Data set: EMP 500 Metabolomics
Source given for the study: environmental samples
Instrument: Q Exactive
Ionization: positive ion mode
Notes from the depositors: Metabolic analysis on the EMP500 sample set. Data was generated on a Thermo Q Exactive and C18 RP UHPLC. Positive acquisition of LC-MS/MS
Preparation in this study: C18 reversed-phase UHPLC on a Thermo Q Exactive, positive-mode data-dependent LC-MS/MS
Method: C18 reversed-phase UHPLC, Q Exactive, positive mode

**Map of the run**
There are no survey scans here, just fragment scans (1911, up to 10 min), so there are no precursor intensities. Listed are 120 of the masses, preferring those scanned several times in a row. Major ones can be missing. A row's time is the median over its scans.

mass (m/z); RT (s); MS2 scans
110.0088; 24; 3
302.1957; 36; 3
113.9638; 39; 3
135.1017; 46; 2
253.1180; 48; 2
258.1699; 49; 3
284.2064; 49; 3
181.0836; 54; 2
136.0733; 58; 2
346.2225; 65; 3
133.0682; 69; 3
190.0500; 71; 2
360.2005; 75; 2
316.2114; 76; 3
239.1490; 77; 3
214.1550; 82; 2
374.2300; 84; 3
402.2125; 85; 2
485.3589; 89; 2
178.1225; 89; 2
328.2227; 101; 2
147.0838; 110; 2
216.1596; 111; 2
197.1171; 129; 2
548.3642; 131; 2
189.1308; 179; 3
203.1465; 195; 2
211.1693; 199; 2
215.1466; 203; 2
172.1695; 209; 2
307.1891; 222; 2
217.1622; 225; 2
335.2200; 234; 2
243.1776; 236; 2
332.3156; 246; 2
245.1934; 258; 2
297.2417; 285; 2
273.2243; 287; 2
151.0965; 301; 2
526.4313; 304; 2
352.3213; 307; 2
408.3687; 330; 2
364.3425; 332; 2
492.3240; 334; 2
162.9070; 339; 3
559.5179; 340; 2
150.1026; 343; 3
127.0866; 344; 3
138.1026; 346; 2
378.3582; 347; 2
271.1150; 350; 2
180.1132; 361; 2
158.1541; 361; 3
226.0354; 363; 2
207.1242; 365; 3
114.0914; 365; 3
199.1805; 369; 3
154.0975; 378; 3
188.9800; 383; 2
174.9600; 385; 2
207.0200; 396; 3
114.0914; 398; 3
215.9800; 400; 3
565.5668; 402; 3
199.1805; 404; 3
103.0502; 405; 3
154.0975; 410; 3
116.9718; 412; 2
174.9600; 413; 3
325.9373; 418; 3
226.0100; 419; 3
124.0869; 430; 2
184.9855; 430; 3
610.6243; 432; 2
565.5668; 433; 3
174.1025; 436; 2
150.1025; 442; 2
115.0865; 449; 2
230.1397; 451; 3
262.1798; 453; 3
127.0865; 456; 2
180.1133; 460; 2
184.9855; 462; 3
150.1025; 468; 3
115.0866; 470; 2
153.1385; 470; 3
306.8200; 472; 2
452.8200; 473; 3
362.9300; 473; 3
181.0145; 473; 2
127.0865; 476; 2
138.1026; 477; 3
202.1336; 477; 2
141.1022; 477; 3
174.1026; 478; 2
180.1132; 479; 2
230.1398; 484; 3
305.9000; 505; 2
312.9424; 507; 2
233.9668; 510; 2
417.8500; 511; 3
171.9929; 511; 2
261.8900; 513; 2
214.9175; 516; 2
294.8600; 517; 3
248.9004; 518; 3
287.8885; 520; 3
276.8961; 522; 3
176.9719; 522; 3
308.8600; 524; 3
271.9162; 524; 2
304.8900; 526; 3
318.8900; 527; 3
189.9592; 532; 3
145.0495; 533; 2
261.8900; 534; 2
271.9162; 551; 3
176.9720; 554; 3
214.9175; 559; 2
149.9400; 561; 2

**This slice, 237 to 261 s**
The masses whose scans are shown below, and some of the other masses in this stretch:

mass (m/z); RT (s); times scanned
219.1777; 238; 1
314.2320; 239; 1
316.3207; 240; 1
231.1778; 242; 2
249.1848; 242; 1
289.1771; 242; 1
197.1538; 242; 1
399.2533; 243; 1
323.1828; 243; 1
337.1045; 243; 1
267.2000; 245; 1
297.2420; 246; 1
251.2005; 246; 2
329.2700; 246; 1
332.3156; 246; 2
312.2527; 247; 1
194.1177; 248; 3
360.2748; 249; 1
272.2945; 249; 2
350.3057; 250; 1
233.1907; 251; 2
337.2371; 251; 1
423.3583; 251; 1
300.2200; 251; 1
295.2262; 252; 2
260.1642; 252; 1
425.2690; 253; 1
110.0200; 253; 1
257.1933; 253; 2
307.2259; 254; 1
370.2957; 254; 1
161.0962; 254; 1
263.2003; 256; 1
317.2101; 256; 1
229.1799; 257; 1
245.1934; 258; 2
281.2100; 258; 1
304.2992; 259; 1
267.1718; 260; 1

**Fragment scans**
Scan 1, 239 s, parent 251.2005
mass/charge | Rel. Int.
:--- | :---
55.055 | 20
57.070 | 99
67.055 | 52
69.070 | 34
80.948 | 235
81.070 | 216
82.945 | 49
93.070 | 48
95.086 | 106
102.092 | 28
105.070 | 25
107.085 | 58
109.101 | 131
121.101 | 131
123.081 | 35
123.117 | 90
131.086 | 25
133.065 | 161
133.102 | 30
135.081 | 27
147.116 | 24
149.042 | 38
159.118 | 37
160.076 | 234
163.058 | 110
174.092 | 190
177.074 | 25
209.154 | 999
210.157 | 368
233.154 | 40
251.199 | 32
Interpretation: Ion formula probably C16H27O2+.
Assigned peaks: 251.199 C16H27O2+ precursor; 209.154 C13H21O2+; 133.065 C9H9O+; 123.117 C9H15+; 121.101 C9H13+; 109.101 C8H13+; 107.085 C8H11+; 95.086 C7H11+; 93.070 C7H9+; 81.070 C6H9+; 67.055 C5H7+; 57.070 C4H9+
Chance of each structure for C16H26O2 [M+H]+: CC(=O)OC(C)C=CC1C(C)=CCC(C)C1(C)C, p=9%; 1,5-Di-isobutyl-3,3-dimethyl[3,1,0]cyclohexadione, CC(C)CC12CC1(CC(C)C)C(=O)C(C)(C)C2=O, p=7%; Sclareolide, CC1(C)CCCC2(C)C1CCC1(C)OC(=O)CC12, p=6%; CC(C)C1(C(C)C)CC2CC1CC21COC(=O)C1, p=5%; none of these, p=73%

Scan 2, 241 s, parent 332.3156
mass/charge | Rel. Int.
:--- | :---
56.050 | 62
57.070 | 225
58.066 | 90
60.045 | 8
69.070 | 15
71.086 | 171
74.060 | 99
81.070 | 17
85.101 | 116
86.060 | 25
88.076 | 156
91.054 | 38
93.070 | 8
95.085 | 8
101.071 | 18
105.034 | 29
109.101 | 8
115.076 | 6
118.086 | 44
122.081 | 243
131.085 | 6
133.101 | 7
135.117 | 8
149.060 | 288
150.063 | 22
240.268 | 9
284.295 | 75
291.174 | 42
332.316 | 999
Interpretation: Ion formula probably C19H42NO3+. This scan alone may not settle the call.
Assigned peaks: 332.316 C19H42NO3+ precursor; 284.295 C18H38NO+; 122.081 C4H12NO3+; 118.086 C5H12NO2+; 91.054 C7H7+; 88.076 C4H10NO+; 86.060 C4H8NO+; 85.101 C6H13+; 81.070 C6H9+; 74.060 C3H8NO+; 71.086 C5H11+; 69.070 C5H9+; 58.066 C3H8N+; 57.070 C4H9+; 56.050 C3H6N+

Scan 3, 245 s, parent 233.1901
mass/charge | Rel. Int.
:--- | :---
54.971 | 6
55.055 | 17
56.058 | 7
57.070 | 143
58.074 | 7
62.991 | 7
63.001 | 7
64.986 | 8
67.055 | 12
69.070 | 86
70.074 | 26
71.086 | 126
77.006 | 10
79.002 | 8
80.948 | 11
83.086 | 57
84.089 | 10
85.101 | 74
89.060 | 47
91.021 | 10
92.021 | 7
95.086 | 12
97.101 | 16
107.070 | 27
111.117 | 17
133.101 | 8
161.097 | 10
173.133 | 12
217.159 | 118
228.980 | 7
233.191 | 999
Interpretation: Ion formula probably C16H25O+.
Assigned peaks: 233.191 C16H25O+ precursor; 217.159 C15H21O+; 173.133 C13H17+; 161.097 C11H13O+; 133.101 C10H13+; 111.117 C8H15+; 97.101 C7H13+; 95.086 C7H11+; 85.101 C6H13+; 83.086 C6H11+; 71.086 C5H11+; 69.070 C5H9+; 67.055 C5H7+; 57.070 C4H9+; 55.055 C4H7+
Chance of each structure for C16H24O [M+H]+: 1-(3,5-ditert-butylphenyl)ethanone, CC(=O)c1cc(C(C)(C)C)cc(C(C)(C)C)c1, p=10%; none of these, p=90%

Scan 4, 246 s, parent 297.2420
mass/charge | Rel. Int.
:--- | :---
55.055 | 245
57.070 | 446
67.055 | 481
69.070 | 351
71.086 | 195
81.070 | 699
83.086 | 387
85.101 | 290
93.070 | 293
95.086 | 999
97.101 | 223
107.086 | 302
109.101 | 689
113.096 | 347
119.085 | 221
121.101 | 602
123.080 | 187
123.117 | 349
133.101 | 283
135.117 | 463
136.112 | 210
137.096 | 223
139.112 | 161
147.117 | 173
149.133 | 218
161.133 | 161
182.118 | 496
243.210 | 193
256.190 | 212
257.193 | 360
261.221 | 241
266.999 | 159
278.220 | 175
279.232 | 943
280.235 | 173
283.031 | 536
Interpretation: Ion formula C18H33O3+; adduct and structure open.
Assigned peaks: 279.232 C18H31O2+; 261.221 C18H29O+; 243.210 C18H27+; 161.133 C12H17+; 149.133 C11H17+; 147.117 C11H15+; 139.112 C9H15O+; 137.096 C9H13O+; 135.117 C10H15+; 133.101 C10H13+; 123.117 C9H15+; 123.080 C8H11O+; 121.101 C9H13+; 119.085 C9H11+; 113.096 C7H13O+; 109.101 C8H13+; 107.086 C8H11+; 97.101 C7H13+; 95.086 C7H11+; 93.070 C7H9+; 85.101 C6H13+; 83.086 C6H11+; 81.070 C6H9+; 71.086 C5H11+; 69.070 C5H9+; 67.055 C5H7+; 57.070 C4H9+; 55.055 C4H7+

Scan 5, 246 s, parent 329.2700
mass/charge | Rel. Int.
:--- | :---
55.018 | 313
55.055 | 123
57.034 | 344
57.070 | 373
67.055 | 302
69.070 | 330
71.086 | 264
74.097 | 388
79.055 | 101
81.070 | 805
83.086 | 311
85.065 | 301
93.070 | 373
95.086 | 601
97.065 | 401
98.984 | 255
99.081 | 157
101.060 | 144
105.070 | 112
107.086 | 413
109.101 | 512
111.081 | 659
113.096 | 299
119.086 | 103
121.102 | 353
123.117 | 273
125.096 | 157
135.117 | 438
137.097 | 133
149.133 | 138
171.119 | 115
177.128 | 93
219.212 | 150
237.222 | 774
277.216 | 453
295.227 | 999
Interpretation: Likely formula C19H36O4 ([M+H]+, ion C19H37O4+).
Assigned peaks: 295.227 C18H31O3+; 277.216 C18H29O2+; 237.222 C16H29O+; 219.212 C16H27+; 177.128 C12H17O+; 149.133 C11H17+; 137.097 C9H13O+; 135.117 C10H15+; 125.096 C8H13O+; 123.117 C9H15+; 121.102 C9H13+; 119.086 C9H11+; 113.096 C7H13O+; 111.081 C7H11O+; 109.101 C8H13+; 107.086 C8H11+; 105.070 C8H9+; 101.060 C5H9O2+; 99.081 C6H11O+; 97.065 C6H9O+; 95.086 C7H11+; 93.070 C7H9+; 85.065 C5H9O+; 83.086 C6H11+; 81.070 C6H9+; 79.055 C6H7+; 71.086 C5H11+; 69.070 C5H9+; 67.055 C5H7+; 57.070 C4H9+; 57.034 C3H5O+; 55.055 C4H7+; 55.018 C3H3O+

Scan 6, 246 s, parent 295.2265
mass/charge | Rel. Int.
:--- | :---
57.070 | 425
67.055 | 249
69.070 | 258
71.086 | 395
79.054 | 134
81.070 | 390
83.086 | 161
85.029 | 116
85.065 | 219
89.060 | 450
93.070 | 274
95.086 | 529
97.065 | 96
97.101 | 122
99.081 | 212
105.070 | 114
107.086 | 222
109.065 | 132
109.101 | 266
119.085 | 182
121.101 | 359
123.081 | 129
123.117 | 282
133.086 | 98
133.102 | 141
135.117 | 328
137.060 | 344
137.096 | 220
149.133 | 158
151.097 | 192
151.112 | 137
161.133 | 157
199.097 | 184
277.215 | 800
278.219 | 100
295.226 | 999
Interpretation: Ion formula C18H31O3+; adduct and structure open.
Assigned peaks: 295.226 C18H31O3+ precursor; 277.215 C18H29O2+; 161.133 C12H17+; 151.112 C10H15O+; 149.133 C11H17+; 137.096 C9H13O+; 137.060 C8H9O2+; 135.117 C10H15+; 133.102 C10H13+; 123.117 C9H15+; 123.081 C8H11O+; 121.101 C9H13+; 119.085 C9H11+; 109.101 C8H13+; 109.065 C7H9O+; 107.086 C8H11+; 105.070 C8H9+; 99.081 C6H11O+; 97.101 C7H13+; 97.065 C6H9O+; 95.086 C7H11+; 93.070 C7H9+; 85.065 C5H9O+; 85.029 C4H5O2+; 83.086 C6H11+; 81.070 C6H9+; 79.054 C6H7+; 71.086 C5H11+; 69.070 C5H9+; 67.055 C5H7+; 57.070 C4H9+

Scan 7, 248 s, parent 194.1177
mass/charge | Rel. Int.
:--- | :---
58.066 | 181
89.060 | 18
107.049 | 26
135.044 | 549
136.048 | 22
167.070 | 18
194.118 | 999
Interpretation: Likely formula C11H16NO2 ([M]+, ion C11H16NO2+).
Assigned peaks: 194.118 C11H16NO2+ precursor; 135.044 C8H7O2+; 107.049 C7H7O+; 58.066 C3H8N+
Chance of each structure for C11H16NO2 [M]+: (4-carboxyphenyl)methyl-trimethylazanium, C[N+](C)(C)Cc1ccc(C(=O)O)cc1, p=57%; (3-carboxyphenyl)methyl-trimethylazanium, C[N+](C)(C)Cc1cccc(C(=O)O)c1, p=6%; none of these, p=37%

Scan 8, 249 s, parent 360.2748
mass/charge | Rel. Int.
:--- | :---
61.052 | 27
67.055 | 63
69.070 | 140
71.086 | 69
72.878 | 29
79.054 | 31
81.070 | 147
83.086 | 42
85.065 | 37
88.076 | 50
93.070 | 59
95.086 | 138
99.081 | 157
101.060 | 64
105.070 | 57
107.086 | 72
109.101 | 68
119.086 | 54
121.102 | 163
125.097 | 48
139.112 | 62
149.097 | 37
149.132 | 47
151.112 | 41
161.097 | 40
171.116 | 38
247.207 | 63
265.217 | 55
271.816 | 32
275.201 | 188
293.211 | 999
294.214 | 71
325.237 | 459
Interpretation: Likely formula C19H34O5 ([M+NH4]+, ion C19H38NO5+).
Assigned peaks: 325.237 C19H33O4+; 293.211 C18H29O3+; 275.201 C18H27O2+; 265.217 C17H29O2+; 247.207 C17H27O+; 161.097 C11H13O+; 151.112 C10H15O+; 149.132 C11H17+; 139.112 C9H15O+; 125.097 C8H13O+; 121.102 C9H13+; 119.086 C9H11+; 109.101 C8H13+; 107.086 C8H11+; 105.070 C8H9+; 101.060 C5H9O2+; 99.081 C6H11O+; 95.086 C7H11+; 93.070 C7H9+; 83.086 C6H11+; 81.070 C6H9+; 71.086 C5H11+; 69.070 C5H9+; 67.055 C5H7+

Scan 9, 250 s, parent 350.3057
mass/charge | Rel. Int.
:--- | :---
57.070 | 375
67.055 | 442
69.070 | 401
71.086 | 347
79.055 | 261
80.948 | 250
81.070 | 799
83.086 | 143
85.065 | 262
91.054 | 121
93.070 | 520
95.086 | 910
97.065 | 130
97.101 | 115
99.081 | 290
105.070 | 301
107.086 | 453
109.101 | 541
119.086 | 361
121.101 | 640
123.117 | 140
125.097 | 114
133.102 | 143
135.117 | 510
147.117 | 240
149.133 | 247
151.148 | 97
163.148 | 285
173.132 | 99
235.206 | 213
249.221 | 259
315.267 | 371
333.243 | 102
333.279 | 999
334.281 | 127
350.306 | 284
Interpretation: Ion formula C22H40NO2+; adduct and structure open.
Assigned peaks: 350.306 C22H40NO2+ precursor; 333.279 C22H37O2+; 315.267 C22H35O+; 249.221 C17H29O+; 235.206 C16H27O+; 173.132 C13H17+; 163.148 C12H19+; 151.148 C11H19+; 149.133 C11H17+; 147.117 C11H15+; 135.117 C10H15+; 133.102 C10H13+; 125.097 C8H13O+; 123.117 C9H15+; 121.101 C9H13+; 119.086 C9H11+; 109.101 C8H13+; 107.086 C8H11+; 105.070 C8H9+; 99.081 C6H11O+; 97.101 C7H13+; 97.065 C6H9O+; 95.086 C7H11+; 93.070 C7H9+; 91.054 C7H7+; 85.065 C5H9O+; 83.086 C6H11+; 81.070 C6H9+; 79.055 C6H7+; 71.086 C5H11+; 69.070 C5H9+; 67.055 C5H7+; 57.070 C4H9+

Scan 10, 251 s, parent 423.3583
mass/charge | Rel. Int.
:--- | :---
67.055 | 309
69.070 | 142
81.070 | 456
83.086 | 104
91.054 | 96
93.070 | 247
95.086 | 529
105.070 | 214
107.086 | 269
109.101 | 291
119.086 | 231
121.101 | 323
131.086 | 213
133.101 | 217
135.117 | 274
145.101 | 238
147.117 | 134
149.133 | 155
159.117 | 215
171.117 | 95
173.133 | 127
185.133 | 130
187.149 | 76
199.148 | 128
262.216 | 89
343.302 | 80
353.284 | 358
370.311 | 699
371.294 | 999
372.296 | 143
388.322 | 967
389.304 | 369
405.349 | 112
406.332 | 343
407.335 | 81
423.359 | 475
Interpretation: Ion formula probably C25H47N2O3+. Another ion of the same compound would help confirm this.
Assigned peaks: 423.359 C25H47N2O3+ precursor; 406.332 C25H44NO3+; 405.349 C25H45N2O2+; 388.322 C25H42NO2+; 370.311 C25H40NO+; 262.216 C17H28NO+; 199.148 C15H19+; 187.149 C14H19+; 185.133 C14H17+; 173.133 C13H17+; 171.117 C13H15+; 159.117 C12H15+; 149.133 C11H17+; 147.117 C11H15+; 145.101 C11H13+; 135.117 C10H15+; 133.101 C10H13+; 131.086 C10H11+; 121.101 C9H13+; 119.086 C9H11+; 109.101 C8H13+; 107.086 C8H11+; 105.070 C8H9+; 95.086 C7H11+; 93.070 C7H9+; 91.054 C7H7+; 83.086 C6H11+; 81.070 C6H9+; 69.070 C5H9+; 67.055 C5H7+

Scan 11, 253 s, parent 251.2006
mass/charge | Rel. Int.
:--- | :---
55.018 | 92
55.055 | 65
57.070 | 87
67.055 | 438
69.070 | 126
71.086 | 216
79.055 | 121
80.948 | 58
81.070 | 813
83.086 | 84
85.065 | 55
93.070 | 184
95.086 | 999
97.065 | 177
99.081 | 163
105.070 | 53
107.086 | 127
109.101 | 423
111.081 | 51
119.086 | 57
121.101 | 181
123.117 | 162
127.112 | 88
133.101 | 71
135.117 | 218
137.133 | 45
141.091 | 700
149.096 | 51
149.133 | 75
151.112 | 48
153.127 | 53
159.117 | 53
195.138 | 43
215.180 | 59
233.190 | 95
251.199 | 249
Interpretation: Ion formula C16H27O2+; adduct and structure open.
Assigned peaks: 251.199 C16H27O2+ precursor; 233.190 C16H25O+; 215.180 C16H23+; 195.138 C12H19O2+; 153.127 C10H17O+; 151.112 C10H15O+; 149.133 C11H17+; 149.096 C10H13O+; 141.091 C8H13O2+; 137.133 C10H17+; 135.117 C10H15+; 133.101 C10H13+; 127.112 C8H15O+; 123.117 C9H15+; 121.101 C9H13+; 119.086 C9H11+; 111.081 C7H11O+; 109.101 C8H13+; 107.086 C8H11+; 105.070 C8H9+; 99.081 C6H11O+; 97.065 C6H9O+; 95.086 C7H11+; 93.070 C7H9+; 85.065 C5H9O+; 83.086 C6H11+; 81.070 C6H9+; 79.055 C6H7+; 71.086 C5H11+; 69.070 C5H9+; 67.055 C5H7+; 57.070 C4H9+; 55.055 C4H7+; 55.018 C3H3O+

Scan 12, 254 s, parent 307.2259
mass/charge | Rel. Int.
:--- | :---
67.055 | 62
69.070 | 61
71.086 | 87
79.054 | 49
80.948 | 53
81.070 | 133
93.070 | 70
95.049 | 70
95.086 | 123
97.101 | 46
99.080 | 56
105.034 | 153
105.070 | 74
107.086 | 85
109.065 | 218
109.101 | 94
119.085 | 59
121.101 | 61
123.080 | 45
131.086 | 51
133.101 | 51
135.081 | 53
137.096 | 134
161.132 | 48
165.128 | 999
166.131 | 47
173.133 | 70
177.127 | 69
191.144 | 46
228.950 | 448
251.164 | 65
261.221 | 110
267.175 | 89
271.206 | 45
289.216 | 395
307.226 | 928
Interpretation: Ion formula C19H31O3+; adduct and structure open.
Assigned peaks: 307.226 C19H31O3+ precursor; 289.216 C19H29O2+; 271.206 C19H27O+; 261.221 C18H29O+; 251.164 C15H23O3+; 191.144 C13H19O+; 177.127 C12H17O+; 173.133 C13H17+; 165.128 C11H17O+; 161.132 C12H17+; 137.096 C9H13O+; 135.081 C9H11O+; 133.101 C10H13+; 131.086 C10H11+; 123.080 C8H11O+; 121.101 C9H13+; 119.085 C9H11+; 109.101 C8H13+; 109.065 C7H9O+; 107.086 C8H11+; 105.070 C8H9+; 105.034 C7H5O+; 99.080 C6H11O+; 97.101 C7H13+; 95.086 C7H11+; 95.049 C6H7O+; 93.070 C7H9+; 81.070 C6H9+; 79.054 C6H7+; 71.086 C5H11+; 69.070 C5H9+; 67.055 C5H7+

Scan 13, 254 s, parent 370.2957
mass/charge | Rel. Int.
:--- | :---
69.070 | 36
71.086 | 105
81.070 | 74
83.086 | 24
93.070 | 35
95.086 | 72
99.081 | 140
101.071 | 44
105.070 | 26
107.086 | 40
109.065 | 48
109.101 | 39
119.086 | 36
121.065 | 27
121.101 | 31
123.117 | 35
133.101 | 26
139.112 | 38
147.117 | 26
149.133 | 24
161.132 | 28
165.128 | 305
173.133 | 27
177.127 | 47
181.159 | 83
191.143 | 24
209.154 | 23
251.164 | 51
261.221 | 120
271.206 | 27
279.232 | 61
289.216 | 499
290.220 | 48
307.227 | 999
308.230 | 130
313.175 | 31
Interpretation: Likely formula C21H36O4 ([M+NH4]+, ion C21H40NO4+).
Assigned peaks: 307.227 C19H31O3+; 289.216 C19H29O2+; 279.232 C18H31O2+; 261.221 C18H29O+; 181.159 C12H21O+; 177.127 C12H17O+; 165.128 C11H17O+; 109.065 C7H9O+; 107.086 C8H11+; 99.081 C6H11O+; 95.086 C7H11+; 81.070 C6H9+; 71.086 C5H11+

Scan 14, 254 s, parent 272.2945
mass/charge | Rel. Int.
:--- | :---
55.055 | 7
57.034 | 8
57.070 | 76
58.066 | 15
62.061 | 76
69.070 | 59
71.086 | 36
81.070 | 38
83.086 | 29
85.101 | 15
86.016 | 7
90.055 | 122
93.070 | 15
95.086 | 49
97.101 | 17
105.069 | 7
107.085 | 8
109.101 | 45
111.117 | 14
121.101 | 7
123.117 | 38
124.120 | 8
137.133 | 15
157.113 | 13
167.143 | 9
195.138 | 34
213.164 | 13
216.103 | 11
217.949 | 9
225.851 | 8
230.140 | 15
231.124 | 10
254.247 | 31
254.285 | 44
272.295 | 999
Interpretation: Ion formula C17H38NO+; adduct and structure open.
Assigned peaks: 272.295 C17H38NO+ precursor; 254.285 C17H36N+; 137.133 C10H17+; 123.117 C9H15+; 111.117 C8H15+; 109.101 C8H13+; 97.101 C7H13+; 95.086 C7H11+; 85.101 C6H13+; 83.086 C6H11+; 81.070 C6H9+; 71.086 C5H11+; 69.070 C5H9+; 62.061 C2H8NO+; 58.066 C3H8N+; 57.070 C4H9+; 57.034 C3H5O+; 55.055 C4H7+

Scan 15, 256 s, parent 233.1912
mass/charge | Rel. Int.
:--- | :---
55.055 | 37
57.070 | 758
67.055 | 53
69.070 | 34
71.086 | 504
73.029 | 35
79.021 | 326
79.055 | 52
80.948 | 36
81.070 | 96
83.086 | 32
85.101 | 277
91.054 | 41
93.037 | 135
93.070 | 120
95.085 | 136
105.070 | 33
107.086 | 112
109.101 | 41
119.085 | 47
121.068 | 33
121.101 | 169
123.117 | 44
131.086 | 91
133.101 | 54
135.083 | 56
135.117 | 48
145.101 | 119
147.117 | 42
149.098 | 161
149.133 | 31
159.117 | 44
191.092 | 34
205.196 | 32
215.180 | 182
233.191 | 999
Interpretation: Ion formula C16H25O+; adduct and structure open.
Assigned peaks: 233.191 C16H25O+ precursor; 215.180 C16H23+; 205.196 C15H25+; 159.117 C12H15+; 149.133 C11H17+; 147.117 C11H15+; 145.101 C11H13+; 135.117 C10H15+; 133.101 C10H13+; 131.086 C10H11+; 123.117 C9H15+; 121.101 C9H13+; 119.085 C9H11+; 109.101 C8H13+; 107.086 C8H11+; 105.070 C8H9+; 95.085 C7H11+; 93.070 C7H9+; 91.054 C7H7+; 85.101 C6H13+; 83.086 C6H11+; 81.070 C6H9+; 79.055 C6H7+; 71.086 C5H11+; 69.070 C5H9+; 67.055 C5H7+; 57.070 C4H9+; 55.055 C4H7+

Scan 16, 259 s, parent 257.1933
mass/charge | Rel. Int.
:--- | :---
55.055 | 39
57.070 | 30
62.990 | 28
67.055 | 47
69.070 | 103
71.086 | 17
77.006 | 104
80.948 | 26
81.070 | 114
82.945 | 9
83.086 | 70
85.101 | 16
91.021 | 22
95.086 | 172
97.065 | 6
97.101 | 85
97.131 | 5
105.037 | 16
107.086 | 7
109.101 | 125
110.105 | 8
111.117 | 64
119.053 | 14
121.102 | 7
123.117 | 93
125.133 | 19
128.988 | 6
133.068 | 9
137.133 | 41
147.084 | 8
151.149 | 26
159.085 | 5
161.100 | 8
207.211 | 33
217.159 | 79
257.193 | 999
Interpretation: Candidate ion formulas, none certain: C15H29OS+, score 0.65. Under C15H29OS+: assigned ions: 207.211 C15H27+, 161.100 C8H17OS+, 151.149 C11H19+, 147.084 C7H15OS+, 137.133 C10H17+, 133.068 C6H13OS+, 125.133 C9H17+, 123.117 C9H15+, 121.102 C9H13+, 119.053 C5H11OS+, 111.117 C8H15+, 109.101 C8H13+, 107.086 C8H11+, 105.037 C4H9OS+, 97.101 C7H13+, 95.086 C7H11+, 91.021 C3H7OS+, 85.101 C6H13+, 83.086 C6H11+, 81.070 C6H9+, 77.006 C2H5OS+, 71.086 C5H11+, 69.070 C5H9+, 67.055 C5H7+, 62.990 CH3OS+, 57.070 C4H9+, 55.055 C4H7+.

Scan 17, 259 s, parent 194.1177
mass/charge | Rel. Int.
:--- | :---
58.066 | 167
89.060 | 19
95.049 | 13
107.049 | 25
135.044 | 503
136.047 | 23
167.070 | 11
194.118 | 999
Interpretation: Likely formula C11H16NO2 ([M]+, ion C11H16NO2+).
Assigned peaks: 194.118 C11H16NO2+ precursor; 135.044 C8H7O2+; 107.049 C7H7O+; 58.066 C3H8N+
Chance of each structure for C11H16NO2 [M]+: (4-carboxyphenyl)methyl-trimethylazanium, C[N+](C)(C)Cc1ccc(C(=O)O)cc1, p=57%; (3-carboxyphenyl)methyl-trimethylazanium, C[N+](C)(C)Cc1cccc(C(=O)O)c1, p=6%; none of these, p=37%

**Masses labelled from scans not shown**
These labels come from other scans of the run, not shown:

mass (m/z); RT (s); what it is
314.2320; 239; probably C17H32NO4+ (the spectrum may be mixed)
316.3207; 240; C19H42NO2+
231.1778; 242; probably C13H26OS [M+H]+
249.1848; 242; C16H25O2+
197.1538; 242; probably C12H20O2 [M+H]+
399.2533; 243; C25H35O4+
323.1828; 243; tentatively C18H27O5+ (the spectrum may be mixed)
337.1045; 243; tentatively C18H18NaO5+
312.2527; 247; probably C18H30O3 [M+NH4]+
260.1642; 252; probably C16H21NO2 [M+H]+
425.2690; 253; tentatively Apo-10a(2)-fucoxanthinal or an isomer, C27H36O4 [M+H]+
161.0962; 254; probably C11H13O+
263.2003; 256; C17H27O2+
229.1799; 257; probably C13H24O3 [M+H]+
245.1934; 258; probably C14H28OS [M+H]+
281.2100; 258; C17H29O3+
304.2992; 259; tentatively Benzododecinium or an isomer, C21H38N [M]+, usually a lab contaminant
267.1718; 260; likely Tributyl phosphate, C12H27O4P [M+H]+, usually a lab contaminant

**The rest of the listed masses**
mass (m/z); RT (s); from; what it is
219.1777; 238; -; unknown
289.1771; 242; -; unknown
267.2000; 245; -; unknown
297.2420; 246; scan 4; C18H33O3+
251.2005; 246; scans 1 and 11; tentatively C16H27O2+
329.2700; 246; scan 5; probably C19H36O4 [M+H]+
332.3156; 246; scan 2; tentatively C19H42NO3+
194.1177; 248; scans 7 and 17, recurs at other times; probably C11H16NO2 [M]+ (perhaps background, or a peak's tail)
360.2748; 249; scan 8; probably C19H34O5 [M+NH4]+
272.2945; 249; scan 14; C17H38NO+
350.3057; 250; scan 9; C22H40NO2+
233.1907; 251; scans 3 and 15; tentatively C16H25O+
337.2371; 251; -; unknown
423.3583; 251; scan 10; tentatively C25H47N2O3+
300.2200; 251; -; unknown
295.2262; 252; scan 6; C18H31O3+
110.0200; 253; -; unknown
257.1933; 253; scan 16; unknown
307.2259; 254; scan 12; C19H31O3+
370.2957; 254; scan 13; probably C21H36O4 [M+NH4]+
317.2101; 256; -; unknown